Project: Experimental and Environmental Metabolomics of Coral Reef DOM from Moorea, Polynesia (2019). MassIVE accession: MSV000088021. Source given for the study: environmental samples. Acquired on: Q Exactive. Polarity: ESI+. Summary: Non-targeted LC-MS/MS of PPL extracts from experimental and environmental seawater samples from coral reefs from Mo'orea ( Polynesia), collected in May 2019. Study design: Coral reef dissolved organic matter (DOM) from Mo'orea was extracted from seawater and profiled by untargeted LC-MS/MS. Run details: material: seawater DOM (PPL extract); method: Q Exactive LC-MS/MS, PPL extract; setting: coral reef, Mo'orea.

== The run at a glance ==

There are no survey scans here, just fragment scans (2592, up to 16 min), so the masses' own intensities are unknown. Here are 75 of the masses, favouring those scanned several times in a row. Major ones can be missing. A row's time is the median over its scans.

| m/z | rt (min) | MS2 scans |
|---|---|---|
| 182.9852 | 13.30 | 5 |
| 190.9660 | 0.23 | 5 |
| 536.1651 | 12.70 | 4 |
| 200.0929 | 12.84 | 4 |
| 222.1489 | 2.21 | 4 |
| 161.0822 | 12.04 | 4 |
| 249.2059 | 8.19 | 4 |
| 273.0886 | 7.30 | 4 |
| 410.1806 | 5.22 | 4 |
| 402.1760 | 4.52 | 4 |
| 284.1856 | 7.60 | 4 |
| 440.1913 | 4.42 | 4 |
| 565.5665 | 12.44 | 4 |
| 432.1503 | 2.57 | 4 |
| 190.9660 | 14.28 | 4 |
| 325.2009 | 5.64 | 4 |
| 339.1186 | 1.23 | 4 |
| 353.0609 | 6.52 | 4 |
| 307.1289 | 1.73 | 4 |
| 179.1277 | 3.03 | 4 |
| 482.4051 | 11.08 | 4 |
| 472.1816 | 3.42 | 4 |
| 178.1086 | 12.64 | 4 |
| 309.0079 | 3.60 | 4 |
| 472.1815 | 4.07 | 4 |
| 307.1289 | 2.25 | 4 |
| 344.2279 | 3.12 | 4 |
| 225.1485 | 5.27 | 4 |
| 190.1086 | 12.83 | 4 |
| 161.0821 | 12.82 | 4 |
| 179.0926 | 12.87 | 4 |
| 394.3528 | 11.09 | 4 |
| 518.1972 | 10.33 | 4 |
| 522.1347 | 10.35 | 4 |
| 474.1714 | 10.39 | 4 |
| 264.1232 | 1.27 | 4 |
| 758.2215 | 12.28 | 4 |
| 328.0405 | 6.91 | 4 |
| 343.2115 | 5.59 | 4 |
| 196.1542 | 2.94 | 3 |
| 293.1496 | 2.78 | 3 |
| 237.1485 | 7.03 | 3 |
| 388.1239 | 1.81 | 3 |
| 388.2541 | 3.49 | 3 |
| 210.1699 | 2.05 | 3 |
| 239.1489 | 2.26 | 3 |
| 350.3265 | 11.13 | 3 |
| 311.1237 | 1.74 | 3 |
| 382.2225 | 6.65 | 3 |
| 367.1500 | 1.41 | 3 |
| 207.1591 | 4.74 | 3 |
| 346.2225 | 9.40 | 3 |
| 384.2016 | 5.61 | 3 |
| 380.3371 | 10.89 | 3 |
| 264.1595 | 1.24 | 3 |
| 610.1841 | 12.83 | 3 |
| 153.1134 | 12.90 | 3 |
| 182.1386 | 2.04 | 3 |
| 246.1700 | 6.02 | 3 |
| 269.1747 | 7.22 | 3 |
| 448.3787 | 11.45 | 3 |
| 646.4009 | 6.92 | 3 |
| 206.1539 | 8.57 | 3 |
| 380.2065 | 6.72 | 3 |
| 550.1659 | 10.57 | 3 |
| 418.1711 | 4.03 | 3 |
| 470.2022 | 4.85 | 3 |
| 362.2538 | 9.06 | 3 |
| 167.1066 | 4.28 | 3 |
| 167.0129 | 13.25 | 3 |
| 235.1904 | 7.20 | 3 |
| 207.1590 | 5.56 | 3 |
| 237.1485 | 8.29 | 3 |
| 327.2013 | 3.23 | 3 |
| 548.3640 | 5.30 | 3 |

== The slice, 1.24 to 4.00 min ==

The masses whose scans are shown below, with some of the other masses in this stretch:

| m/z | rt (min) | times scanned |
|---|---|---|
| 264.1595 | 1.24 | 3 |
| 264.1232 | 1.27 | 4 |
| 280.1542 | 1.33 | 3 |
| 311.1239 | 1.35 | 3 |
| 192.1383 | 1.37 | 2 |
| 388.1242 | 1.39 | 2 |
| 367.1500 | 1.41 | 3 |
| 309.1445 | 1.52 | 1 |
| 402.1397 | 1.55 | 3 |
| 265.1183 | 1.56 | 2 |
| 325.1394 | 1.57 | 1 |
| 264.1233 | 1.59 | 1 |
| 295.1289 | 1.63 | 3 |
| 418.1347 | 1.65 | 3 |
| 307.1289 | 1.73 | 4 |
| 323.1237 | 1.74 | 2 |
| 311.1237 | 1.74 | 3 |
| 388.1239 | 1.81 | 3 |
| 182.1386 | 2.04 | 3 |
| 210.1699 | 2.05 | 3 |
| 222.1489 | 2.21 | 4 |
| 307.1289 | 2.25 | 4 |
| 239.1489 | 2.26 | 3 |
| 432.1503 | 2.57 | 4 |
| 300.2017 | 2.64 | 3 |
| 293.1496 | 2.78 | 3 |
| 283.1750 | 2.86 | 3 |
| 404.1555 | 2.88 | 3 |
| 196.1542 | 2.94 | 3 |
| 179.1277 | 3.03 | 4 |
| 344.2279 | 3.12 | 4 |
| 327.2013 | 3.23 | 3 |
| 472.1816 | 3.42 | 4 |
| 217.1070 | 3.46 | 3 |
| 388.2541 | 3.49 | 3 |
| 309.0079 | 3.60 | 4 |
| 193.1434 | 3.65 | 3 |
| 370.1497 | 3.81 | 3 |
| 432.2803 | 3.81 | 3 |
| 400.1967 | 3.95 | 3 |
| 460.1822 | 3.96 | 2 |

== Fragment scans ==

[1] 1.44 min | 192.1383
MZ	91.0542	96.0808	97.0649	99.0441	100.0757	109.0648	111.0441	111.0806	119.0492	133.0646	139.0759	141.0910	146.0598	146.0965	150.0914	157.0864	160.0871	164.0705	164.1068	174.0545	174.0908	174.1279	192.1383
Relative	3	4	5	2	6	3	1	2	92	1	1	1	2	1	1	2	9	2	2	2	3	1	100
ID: The ion is C12H18NO+. Estimated probability 1.00.
Peak assignments:
- 97.0649 = C6H9O+
- 100.0757 = C5H10NO+
- 119.0492 = C8H7O+
- 192.1383 = C12H18NO+ (precursor)

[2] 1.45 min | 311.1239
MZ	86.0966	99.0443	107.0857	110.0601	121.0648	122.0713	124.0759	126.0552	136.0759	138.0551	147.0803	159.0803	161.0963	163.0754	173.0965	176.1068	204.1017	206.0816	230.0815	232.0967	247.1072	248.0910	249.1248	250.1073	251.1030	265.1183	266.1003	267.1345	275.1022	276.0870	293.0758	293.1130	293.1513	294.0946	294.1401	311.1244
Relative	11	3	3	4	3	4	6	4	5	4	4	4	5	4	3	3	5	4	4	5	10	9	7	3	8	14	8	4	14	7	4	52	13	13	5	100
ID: C14H19N2O6+; most likely C14H18N2O6 as [M+H]+. No structure assigned. Estimated probability 0.86.
Peak assignments:
- 86.0966 = C5H12N+
- 99.0443 = C5H7O2+
- 107.0857 = C8H11+
- 110.0601 = C6H8NO+
- 121.0648 = C8H9O+
- 124.0759 = C7H10NO+
- 126.0552 = C6H8NO2+
- 136.0759 = C8H10NO+
- 138.0551 = C7H8NO2+
- 147.0803 = C10H11O+
- 159.0803 = C11H11O+
- 161.0963 = C11H13O+
- 163.0754 = C10H11O2+
- 173.0965 = C12H13O+
- 176.1068 = C11H14NO+
- 204.1017 = C12H14NO2+
- 206.0816 = C11H12NO3+
- 230.0815 = C13H12NO3+
- 232.0967 = C13H14NO3+
- 247.1072 = C13H15N2O3+
- 248.0910 = C13H14NO4+
- 250.1073 = C13H16NO4+
- 251.1030 = C12H15N2O4+
- 265.1183 = C13H17N2O4+
- 267.1345 = C13H19N2O4+
- 275.1022 = C14H15N2O4+
- 276.0870 = C14H14NO5+
- 293.1130 = C14H17N2O5+
- 311.1244 = C14H19N2O6+ (precursor)

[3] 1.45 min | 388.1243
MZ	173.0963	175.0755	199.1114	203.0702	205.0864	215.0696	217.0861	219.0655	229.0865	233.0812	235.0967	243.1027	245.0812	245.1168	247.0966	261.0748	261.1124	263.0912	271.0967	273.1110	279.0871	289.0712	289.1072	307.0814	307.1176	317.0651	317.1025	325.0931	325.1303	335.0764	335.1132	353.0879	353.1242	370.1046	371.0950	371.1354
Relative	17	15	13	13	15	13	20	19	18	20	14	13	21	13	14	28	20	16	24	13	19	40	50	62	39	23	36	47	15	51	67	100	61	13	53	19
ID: C16H22NO10+; most likely C16H18O10 as [M+NH4]+. No structure assigned. Estimated probability 0.93.
Peak assignments:
- 173.0963 = C12H13O+
- 175.0755 = C11H11O2+
- 199.1114 = C14H15O+
- 203.0702 = C12H11O3+
- 205.0864 = C12H13O3+
- 215.0696 = C13H11O3+
- 217.0861 = C13H13O3+
- 219.0655 = C12H11O4+
- 229.0865 = C14H13O3+
- 233.0812 = C13H13O4+
- 235.0967 = C13H15O4+
- 243.1027 = C15H15O3+
- 245.0812 = C14H13O4+
- 245.1168 = C15H17O3+
- 247.0966 = C14H15O4+
- 261.1124 = C15H17O4+
- 263.0912 = C14H15O5+
- 279.0871 = C14H15O6+
- 289.0712 = C15H13O6+
- 307.0814 = C15H15O7+
- 317.0651 = C16H13O7+
- 335.0764 = C16H15O8+
- 353.0879 = C16H17O9+

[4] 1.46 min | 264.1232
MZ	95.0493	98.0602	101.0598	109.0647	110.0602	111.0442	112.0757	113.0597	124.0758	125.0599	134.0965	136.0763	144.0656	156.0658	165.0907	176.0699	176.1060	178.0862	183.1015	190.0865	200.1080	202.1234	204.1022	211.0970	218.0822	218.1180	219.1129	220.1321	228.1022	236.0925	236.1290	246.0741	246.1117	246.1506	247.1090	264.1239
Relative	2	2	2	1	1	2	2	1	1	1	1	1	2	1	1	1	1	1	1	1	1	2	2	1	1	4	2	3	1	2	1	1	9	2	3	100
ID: The ion is C14H18NO4+. Estimated probability 1.00.
Peak assignments:
- 95.0493 = C6H7O+
- 98.0602 = C5H8NO+
- 101.0598 = C5H9O2+
- 109.0647 = C7H9O+
- 110.0602 = C6H8NO+
- 111.0442 = C6H7O2+
- 112.0757 = C6H10NO+
- 113.0597 = C6H9O2+
- 124.0758 = C7H10NO+
- 125.0599 = C7H9O2+
- 134.0965 = C9H12N+
- 136.0763 = C8H10NO+
- 144.0656 = C6H10NO3+
- 156.0658 = C7H10NO3+
- 165.0907 = C10H13O2+
- 176.0699 = C10H10NO2+
- 178.0862 = C10H12NO2+
- 183.1015 = C10H15O3+
- 190.0865 = C11H12NO2+
- 200.1080 = C13H14NO+
- 202.1234 = C13H16NO+
- 204.1022 = C12H14NO2+
- 211.0970 = C11H15O4+
- 218.0822 = C12H12NO3+
- 218.1180 = C13H16NO2+
- 228.1022 = C14H14NO2+
- 236.0925 = C12H14NO4+
- 236.1290 = C13H18NO3+
- 246.1117 = C14H16NO3+
- 264.1239 = C14H18NO4+ (precursor)

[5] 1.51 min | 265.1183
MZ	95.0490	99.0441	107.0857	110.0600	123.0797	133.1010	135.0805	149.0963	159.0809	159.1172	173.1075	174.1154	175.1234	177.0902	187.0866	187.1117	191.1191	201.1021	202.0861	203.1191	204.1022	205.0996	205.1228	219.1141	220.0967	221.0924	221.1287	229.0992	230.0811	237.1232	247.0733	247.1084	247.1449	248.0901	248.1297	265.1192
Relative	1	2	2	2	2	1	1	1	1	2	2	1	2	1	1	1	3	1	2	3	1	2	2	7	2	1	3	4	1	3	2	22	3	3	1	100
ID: The ion is C13H17N2O4+. Estimated probability 1.00.
Peak assignments:
- 95.0490 = C6H7O+
- 99.0441 = C5H7O2+
- 107.0857 = C8H11+
- 110.0600 = C6H8NO+
- 123.0797 = C8H11O+
- 133.1010 = C10H13+
- 135.0805 = C9H11O+
- 149.0963 = C10H13O+
- 159.0809 = C11H11O+
- 159.1172 = C12H15+
- 173.1075 = C11H13N2+
- 175.1234 = C11H15N2+
- 177.0902 = C11H13O2+
- 187.0866 = C11H11N2O+
- 201.1021 = C12H13N2O+
- 202.0861 = C12H12NO2+
- 204.1022 = C12H14NO2+
- 220.0967 = C12H14NO3+
- 221.0924 = C11H13N2O3+
- 221.1287 = C12H17N2O2+
- 230.0811 = C13H12NO3+
- 237.1232 = C12H17N2O3+
- 247.1084 = C13H15N2O3+
- 265.1192 = C13H17N2O4+ (precursor)

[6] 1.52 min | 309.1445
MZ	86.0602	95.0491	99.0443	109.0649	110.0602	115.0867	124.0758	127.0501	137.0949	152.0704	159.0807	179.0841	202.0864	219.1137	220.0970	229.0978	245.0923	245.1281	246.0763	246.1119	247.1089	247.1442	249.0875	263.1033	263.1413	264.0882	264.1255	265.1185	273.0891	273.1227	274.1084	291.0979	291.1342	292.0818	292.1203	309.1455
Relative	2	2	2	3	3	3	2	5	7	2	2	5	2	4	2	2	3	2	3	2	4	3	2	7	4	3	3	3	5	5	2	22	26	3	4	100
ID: The ion is C15H21N2O5+. Estimated probability 0.99.
Peak assignments:
- 86.0602 = C4H8NO+
- 95.0491 = C6H7O+
- 99.0443 = C5H7O2+
- 109.0649 = C7H9O+
- 110.0602 = C6H8NO+
- 115.0867 = C5H11N2O+
- 124.0758 = C7H10NO+
- 127.0501 = C5H7N2O2+
- 152.0704 = C8H10NO2+
- 159.0807 = C11H11O+
- 202.0864 = C12H12NO2+
- 219.1137 = C12H15N2O2+
- 220.0970 = C12H14NO3+
- 229.0978 = C13H13N2O2+
- 245.0923 = C13H13N2O3+
- 245.1281 = C14H17N2O2+
- 246.0763 = C13H12NO4+
- 246.1119 = C14H16NO3+
- 247.1442 = C14H19N2O2+
- 249.0875 = C12H13N2O4+
- 263.1033 = C13H15N2O4+
- 265.1185 = C13H17N2O4+
- 273.1227 = C15H17N2O3+
- 274.1084 = C15H16NO4+
- 291.1342 = C15H19N2O4+
- 309.1455 = C15H21N2O5+ (precursor)

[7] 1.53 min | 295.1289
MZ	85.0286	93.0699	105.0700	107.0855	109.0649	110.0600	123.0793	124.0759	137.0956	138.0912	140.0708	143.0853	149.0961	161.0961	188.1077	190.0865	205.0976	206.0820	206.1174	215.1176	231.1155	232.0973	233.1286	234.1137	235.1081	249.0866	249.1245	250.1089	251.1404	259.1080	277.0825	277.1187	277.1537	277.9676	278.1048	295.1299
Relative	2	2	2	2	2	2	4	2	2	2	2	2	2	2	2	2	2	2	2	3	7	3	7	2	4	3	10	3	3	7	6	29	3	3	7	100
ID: The ion is C14H19N2O5+. Estimated probability 1.00.
Peak assignments:
- 85.0286 = C4H5O2+
- 93.0699 = C7H9+
- 105.0700 = C8H9+
- 107.0855 = C8H11+
- 109.0649 = C7H9O+
- 110.0600 = C6H8NO+
- 124.0759 = C7H10NO+
- 137.0956 = C9H13O+
- 138.0912 = C8H12NO+
- 140.0708 = C7H10NO2+
- 143.0853 = C11H11+
- 149.0961 = C10H13O+
- 161.0961 = C11H13O+
- 188.1077 = C12H14NO+
- 190.0865 = C11H12NO2+
- 205.0976 = C11H13N2O2+
- 206.0820 = C11H12NO3+
- 206.1174 = C12H16NO2+
- 215.1176 = C13H15N2O+
- 232.0973 = C13H14NO3+
- 233.1286 = C13H17N2O2+
- 235.1081 = C12H15N2O3+
- 249.0866 = C12H13N2O4+
- 259.1080 = C14H15N2O3+
- 277.1187 = C14H17N2O4+
- 295.1299 = C14H19N2O5+ (precursor)

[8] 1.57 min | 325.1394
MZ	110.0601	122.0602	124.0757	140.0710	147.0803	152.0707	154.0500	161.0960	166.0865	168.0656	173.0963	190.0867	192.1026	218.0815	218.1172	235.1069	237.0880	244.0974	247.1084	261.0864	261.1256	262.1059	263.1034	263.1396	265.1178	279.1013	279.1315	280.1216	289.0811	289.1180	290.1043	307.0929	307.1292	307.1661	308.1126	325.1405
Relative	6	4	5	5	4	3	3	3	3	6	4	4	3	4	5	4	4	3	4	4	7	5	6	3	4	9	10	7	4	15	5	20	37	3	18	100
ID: The ion is C15H21N2O6+. Estimated probability 0.99.
Peak assignments:
- 110.0601 = C6H8NO+
- 122.0602 = C7H8NO+
- 124.0757 = C7H10NO+
- 140.0710 = C7H10NO2+
- 147.0803 = C10H11O+
- 152.0707 = C8H10NO2+
- 154.0500 = C7H8NO3+
- 161.0960 = C11H13O+
- 166.0865 = C9H12NO2+
- 168.0656 = C8H10NO3+
- 173.0963 = C12H13O+
- 190.0867 = C11H12NO2+
- 192.1026 = C11H14NO2+
- 218.0815 = C12H12NO3+
- 218.1172 = C13H16NO2+
- 235.1069 = C12H15N2O3+
- 237.0880 = C11H13N2O4+
- 244.0974 = C14H14NO3+
- 247.1084 = C13H15N2O3+
- 261.0864 = C13H13N2O4+
- 263.1034 = C13H15N2O4+
- 263.1396 = C14H19N2O3+
- 265.1178 = C13H17N2O4+
- 289.1180 = C15H17N2O4+
- 307.1292 = C15H19N2O5+
- 308.1126 = C15H18NO6+
- 325.1405 = C15H21N2O6+ (precursor)

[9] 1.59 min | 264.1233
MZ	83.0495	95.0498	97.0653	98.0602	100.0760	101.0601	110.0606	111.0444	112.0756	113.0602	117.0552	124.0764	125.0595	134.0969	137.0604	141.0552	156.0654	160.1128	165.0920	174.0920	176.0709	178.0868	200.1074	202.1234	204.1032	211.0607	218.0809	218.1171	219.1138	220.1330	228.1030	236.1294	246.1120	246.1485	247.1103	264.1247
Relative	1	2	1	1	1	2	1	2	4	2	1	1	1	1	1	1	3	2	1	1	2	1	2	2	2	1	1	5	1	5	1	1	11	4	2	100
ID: The ion is C14H18NO4+. Estimated probability 0.99.
Peak assignments:
- 83.0495 = C5H7O+
- 95.0498 = C6H7O+
- 97.0653 = C6H9O+
- 98.0602 = C5H8NO+
- 100.0760 = C5H10NO+
- 101.0601 = C5H9O2+
- 110.0606 = C6H8NO+
- 111.0444 = C6H7O2+
- 112.0756 = C6H10NO+
- 113.0602 = C6H9O2+
- 117.0552 = C5H9O3+
- 124.0764 = C7H10NO+
- 125.0595 = C7H9O2+
- 134.0969 = C9H12N+
- 137.0604 = C8H9O2+
- 141.0552 = C7H9O3+
- 156.0654 = C7H10NO3+
- 160.1128 = C11H14N+
- 165.0920 = C10H13O2+
- 174.0920 = C11H12NO+
- 176.0709 = C10H10NO2+
- 178.0868 = C10H12NO2+
- 200.1074 = C13H14NO+
- 202.1234 = C13H16NO+
- 218.0809 = C12H12NO3+
- 218.1171 = C13H16NO2+
- 220.1330 = C13H18NO2+
- 228.1030 = C14H14NO2+
- 246.1120 = C14H16NO3+
- 264.1247 = C14H18NO4+ (precursor)

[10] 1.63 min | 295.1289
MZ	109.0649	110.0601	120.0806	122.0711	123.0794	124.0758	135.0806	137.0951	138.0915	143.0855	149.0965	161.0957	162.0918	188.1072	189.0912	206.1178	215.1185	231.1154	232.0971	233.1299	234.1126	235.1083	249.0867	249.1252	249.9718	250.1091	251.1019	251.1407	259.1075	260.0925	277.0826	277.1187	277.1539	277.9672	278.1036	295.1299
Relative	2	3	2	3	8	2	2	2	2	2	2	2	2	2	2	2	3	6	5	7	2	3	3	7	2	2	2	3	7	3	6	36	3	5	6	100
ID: The ion is C14H19N2O5+. Estimated probability 0.99.
Peak assignments:
- 109.0649 = C7H9O+
- 110.0601 = C6H8NO+
- 120.0806 = C8H10N+
- 124.0758 = C7H10NO+
- 135.0806 = C9H11O+
- 138.0915 = C8H12NO+
- 143.0855 = C11H11+
- 149.0965 = C10H13O+
- 161.0957 = C11H13O+
- 162.0918 = C10H12NO+
- 188.1072 = C12H14NO+
- 189.0912 = C12H13O2+
- 206.1178 = C12H16NO2+
- 215.1185 = C13H15N2O+
- 232.0971 = C13H14NO3+
- 234.1126 = C13H16NO3+
- 235.1083 = C12H15N2O3+
- 249.0867 = C12H13N2O4+
- 251.1019 = C12H15N2O4+
- 259.1075 = C14H15N2O3+
- 260.0925 = C14H14NO4+
- 277.1187 = C14H17N2O4+
- 295.1299 = C14H19N2O5+ (precursor)

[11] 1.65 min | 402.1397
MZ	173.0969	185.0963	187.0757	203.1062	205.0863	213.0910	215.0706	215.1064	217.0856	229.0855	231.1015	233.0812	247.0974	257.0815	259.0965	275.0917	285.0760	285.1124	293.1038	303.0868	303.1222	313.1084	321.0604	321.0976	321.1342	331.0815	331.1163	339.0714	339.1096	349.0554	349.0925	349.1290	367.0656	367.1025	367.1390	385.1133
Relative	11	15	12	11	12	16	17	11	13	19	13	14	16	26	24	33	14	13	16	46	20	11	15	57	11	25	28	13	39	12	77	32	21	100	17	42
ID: C17H24NO10+; most likely C17H20O10 as [M+NH4]+. No structure assigned. Estimated probability 0.98.
Peak assignments:
- 173.0969 = C12H13O+
- 185.0963 = C13H13O+
- 187.0757 = C12H11O2+
- 203.1062 = C13H15O2+
- 205.0863 = C12H13O3+
- 213.0910 = C14H13O2+
- 215.0706 = C13H11O3+
- 215.1064 = C14H15O2+
- 217.0856 = C13H13O3+
- 229.0855 = C14H13O3+
- 231.1015 = C14H15O3+
- 233.0812 = C13H13O4+
- 247.0974 = C14H15O4+
- 257.0815 = C15H13O4+
- 259.0965 = C15H15O4+
- 275.0917 = C15H15O5+
- 285.0760 = C16H13O5+
- 303.0868 = C16H15O6+
- 321.0604 = C15H13O8+
- 321.0976 = C16H17O7+
- 331.0815 = C17H15O7+
- 339.0714 = C15H15O9+
- 349.0925 = C17H17O8+
- 367.1025 = C17H19O9+
- 385.1133 = C17H21O10+

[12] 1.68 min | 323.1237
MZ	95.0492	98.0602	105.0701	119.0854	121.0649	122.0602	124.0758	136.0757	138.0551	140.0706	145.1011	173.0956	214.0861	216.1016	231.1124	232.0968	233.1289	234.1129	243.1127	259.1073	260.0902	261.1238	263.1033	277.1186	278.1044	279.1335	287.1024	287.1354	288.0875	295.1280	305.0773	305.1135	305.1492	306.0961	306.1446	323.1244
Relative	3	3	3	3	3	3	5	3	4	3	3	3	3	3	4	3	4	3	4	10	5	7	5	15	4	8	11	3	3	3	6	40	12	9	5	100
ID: The ion is C15H19N2O6+. Estimated probability 0.99.
Peak assignments:
- 95.0492 = C6H7O+
- 98.0602 = C5H8NO+
- 105.0701 = C8H9+
- 119.0854 = C9H11+
- 121.0649 = C8H9O+
- 122.0602 = C7H8NO+
- 124.0758 = C7H10NO+
- 136.0757 = C8H10NO+
- 138.0551 = C7H8NO2+
- 140.0706 = C7H10NO2+
- 145.1011 = C11H13+
- 173.0956 = C12H13O+
- 214.0861 = C13H12NO2+
- 216.1016 = C13H14NO2+
- 231.1124 = C13H15N2O2+
- 232.0968 = C13H14NO3+
- 233.1289 = C13H17N2O2+
- 234.1129 = C13H16NO3+
- 243.1127 = C14H15N2O2+
- 259.1073 = C14H15N2O3+
- 261.1238 = C14H17N2O3+
- 263.1033 = C13H15N2O4+
- 277.1186 = C14H17N2O4+
- 279.1335 = C14H19N2O4+
- 287.1024 = C15H15N2O4+
- 288.0875 = C15H14NO5+
- 295.1280 = C14H19N2O5+
- 305.1135 = C15H17N2O5+
- 323.1244 = C15H19N2O6+ (precursor)

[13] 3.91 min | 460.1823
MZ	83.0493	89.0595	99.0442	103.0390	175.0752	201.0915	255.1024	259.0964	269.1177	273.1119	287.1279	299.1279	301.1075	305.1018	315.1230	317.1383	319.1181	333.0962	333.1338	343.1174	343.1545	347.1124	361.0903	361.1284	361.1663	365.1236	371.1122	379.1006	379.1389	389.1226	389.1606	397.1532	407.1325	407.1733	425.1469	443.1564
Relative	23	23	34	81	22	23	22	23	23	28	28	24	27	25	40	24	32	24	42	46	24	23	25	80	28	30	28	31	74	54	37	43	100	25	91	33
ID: C20H30NO11+; most likely C20H26O11 as [M+NH4]+. No structure assigned. Estimated probability 0.96.
Peak assignments:
- 83.0493 = C5H7O+
- 89.0595 = C4H9O2+
- 99.0442 = C5H7O2+
- 103.0390 = C4H7O3+
- 175.0752 = C11H11O2+
- 201.0915 = C13H13O2+
- 269.1177 = C17H17O3+
- 287.1279 = C17H19O4+
- 299.1279 = C18H19O4+
- 301.1075 = C17H17O5+
- 315.1230 = C18H19O5+
- 317.1383 = C18H21O5+
- 319.1181 = C17H19O6+
- 333.0962 = C17H17O7+
- 333.1338 = C18H21O6+
- 343.1174 = C19H19O6+
- 347.1124 = C18H19O7+
- 361.1284 = C19H21O7+
- 365.1236 = C18H21O8+
- 371.1122 = C20H19O7+
- 379.1389 = C19H23O8+
- 389.1226 = C20H21O8+

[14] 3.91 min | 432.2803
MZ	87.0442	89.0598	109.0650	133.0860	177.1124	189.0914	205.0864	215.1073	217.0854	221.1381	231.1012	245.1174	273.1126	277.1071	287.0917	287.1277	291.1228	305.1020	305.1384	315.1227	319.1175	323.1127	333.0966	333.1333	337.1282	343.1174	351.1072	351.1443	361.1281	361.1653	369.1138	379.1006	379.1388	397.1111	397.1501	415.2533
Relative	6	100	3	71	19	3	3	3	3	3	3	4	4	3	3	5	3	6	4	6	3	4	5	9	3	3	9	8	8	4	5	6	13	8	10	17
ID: Tentative composition C18H42NO10+. This scan alone may not settle the call. Estimated probability 0.80.
Peak assignments:
- 87.0442 = C4H7O2+
- 89.0598 = C4H9O2+
- 133.0860 = C6H13O3+
- 177.1124 = C8H17O4+
- 415.2533 = C18H39O10+

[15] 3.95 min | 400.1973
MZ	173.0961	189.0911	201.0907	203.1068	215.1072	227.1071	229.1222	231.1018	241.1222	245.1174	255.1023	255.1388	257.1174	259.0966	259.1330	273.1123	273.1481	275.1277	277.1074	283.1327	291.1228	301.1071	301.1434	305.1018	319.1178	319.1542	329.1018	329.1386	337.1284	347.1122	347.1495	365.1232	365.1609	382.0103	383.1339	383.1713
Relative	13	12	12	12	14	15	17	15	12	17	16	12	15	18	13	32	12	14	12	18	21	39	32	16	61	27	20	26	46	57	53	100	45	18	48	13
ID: C19H30NO8+; most likely C19H26O8 as [M+NH4]+. No structure assigned. This scan alone may not settle the call. Estimated probability 0.82.
Peak assignments:
- 173.0961 = C12H13O+
- 189.0911 = C12H13O2+
- 201.0907 = C13H13O2+
- 203.1068 = C13H15O2+
- 215.1072 = C14H15O2+
- 241.1222 = C16H17O2+
- 255.1023 = C16H15O3+
- 255.1388 = C17H19O2+
- 257.1174 = C16H17O3+
- 259.1330 = C16H19O3+
- 273.1123 = C16H17O4+
- 273.1481 = C17H21O3+
- 275.1277 = C16H19O4+
- 283.1327 = C18H19O3+
- 291.1228 = C16H19O5+
- 301.1071 = C17H17O5+
- 301.1434 = C18H21O4+
- 305.1018 = C16H17O6+
- 319.1178 = C17H19O6+
- 319.1542 = C18H23O5+
- 329.1386 = C19H21O5+
- 337.1284 = C17H21O7+
- 347.1495 = C19H23O6+
- 383.1713 = C19H27O8+

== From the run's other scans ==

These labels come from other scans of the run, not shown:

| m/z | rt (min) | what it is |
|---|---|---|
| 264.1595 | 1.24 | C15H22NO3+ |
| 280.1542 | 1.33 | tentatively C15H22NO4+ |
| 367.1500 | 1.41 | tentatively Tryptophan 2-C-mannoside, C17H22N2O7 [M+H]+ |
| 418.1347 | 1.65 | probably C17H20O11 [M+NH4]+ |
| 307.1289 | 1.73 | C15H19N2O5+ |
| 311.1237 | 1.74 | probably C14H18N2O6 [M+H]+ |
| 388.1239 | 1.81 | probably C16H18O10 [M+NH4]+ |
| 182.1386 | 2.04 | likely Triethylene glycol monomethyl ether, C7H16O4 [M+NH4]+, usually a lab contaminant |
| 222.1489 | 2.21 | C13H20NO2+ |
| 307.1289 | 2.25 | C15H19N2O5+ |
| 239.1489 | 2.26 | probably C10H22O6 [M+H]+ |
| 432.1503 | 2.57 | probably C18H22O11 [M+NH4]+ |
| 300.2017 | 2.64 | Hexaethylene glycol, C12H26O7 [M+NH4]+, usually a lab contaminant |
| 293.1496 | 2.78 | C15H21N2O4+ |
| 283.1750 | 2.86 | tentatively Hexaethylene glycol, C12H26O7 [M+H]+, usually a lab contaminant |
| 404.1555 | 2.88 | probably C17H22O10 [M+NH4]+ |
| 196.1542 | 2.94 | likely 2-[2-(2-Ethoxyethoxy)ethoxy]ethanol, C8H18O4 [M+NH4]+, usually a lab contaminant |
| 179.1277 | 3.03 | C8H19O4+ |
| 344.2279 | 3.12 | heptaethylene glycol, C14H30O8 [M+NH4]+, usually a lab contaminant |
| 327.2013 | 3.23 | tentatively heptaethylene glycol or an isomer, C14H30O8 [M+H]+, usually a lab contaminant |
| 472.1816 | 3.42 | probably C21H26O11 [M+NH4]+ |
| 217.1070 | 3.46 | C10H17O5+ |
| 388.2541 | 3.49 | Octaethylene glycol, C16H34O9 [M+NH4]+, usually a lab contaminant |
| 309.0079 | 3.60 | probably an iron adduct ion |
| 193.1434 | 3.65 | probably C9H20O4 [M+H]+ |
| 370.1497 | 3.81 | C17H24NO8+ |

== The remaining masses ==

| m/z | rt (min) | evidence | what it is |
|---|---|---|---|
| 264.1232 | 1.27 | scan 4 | C14H18NO4+ |
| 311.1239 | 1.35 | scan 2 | probably C14H18N2O6 [M+H]+ |
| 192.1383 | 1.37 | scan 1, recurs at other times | C12H18NO+ (perhaps background, or a peak's tail) |
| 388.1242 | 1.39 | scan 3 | probably C16H18O10 [M+NH4]+ |
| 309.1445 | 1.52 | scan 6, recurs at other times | C15H21N2O5+ (perhaps background, or a peak's tail) |
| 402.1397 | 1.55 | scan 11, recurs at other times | probably C17H20O10 [M+NH4]+ (perhaps background, or a peak's tail) |
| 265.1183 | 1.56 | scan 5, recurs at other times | C13H17N2O4+ (perhaps background, or a peak's tail) |
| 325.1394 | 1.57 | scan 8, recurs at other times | C15H21N2O6+ (perhaps background, or a peak's tail) |
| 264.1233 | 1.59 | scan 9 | C14H18NO4+ |
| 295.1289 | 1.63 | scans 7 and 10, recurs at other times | C14H19N2O5+ (perhaps background, or a peak's tail) |
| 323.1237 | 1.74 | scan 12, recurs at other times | C15H19N2O6+ (perhaps background, or a peak's tail) |
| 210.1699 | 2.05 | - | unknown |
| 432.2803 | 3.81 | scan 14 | tentatively C18H42NO10+, in a PEG-type series, so probably a contaminant |
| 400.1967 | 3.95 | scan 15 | probably C19H26O8 [M+NH4]+ |
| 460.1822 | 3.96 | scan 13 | probably C20H26O11 [M+NH4]+ |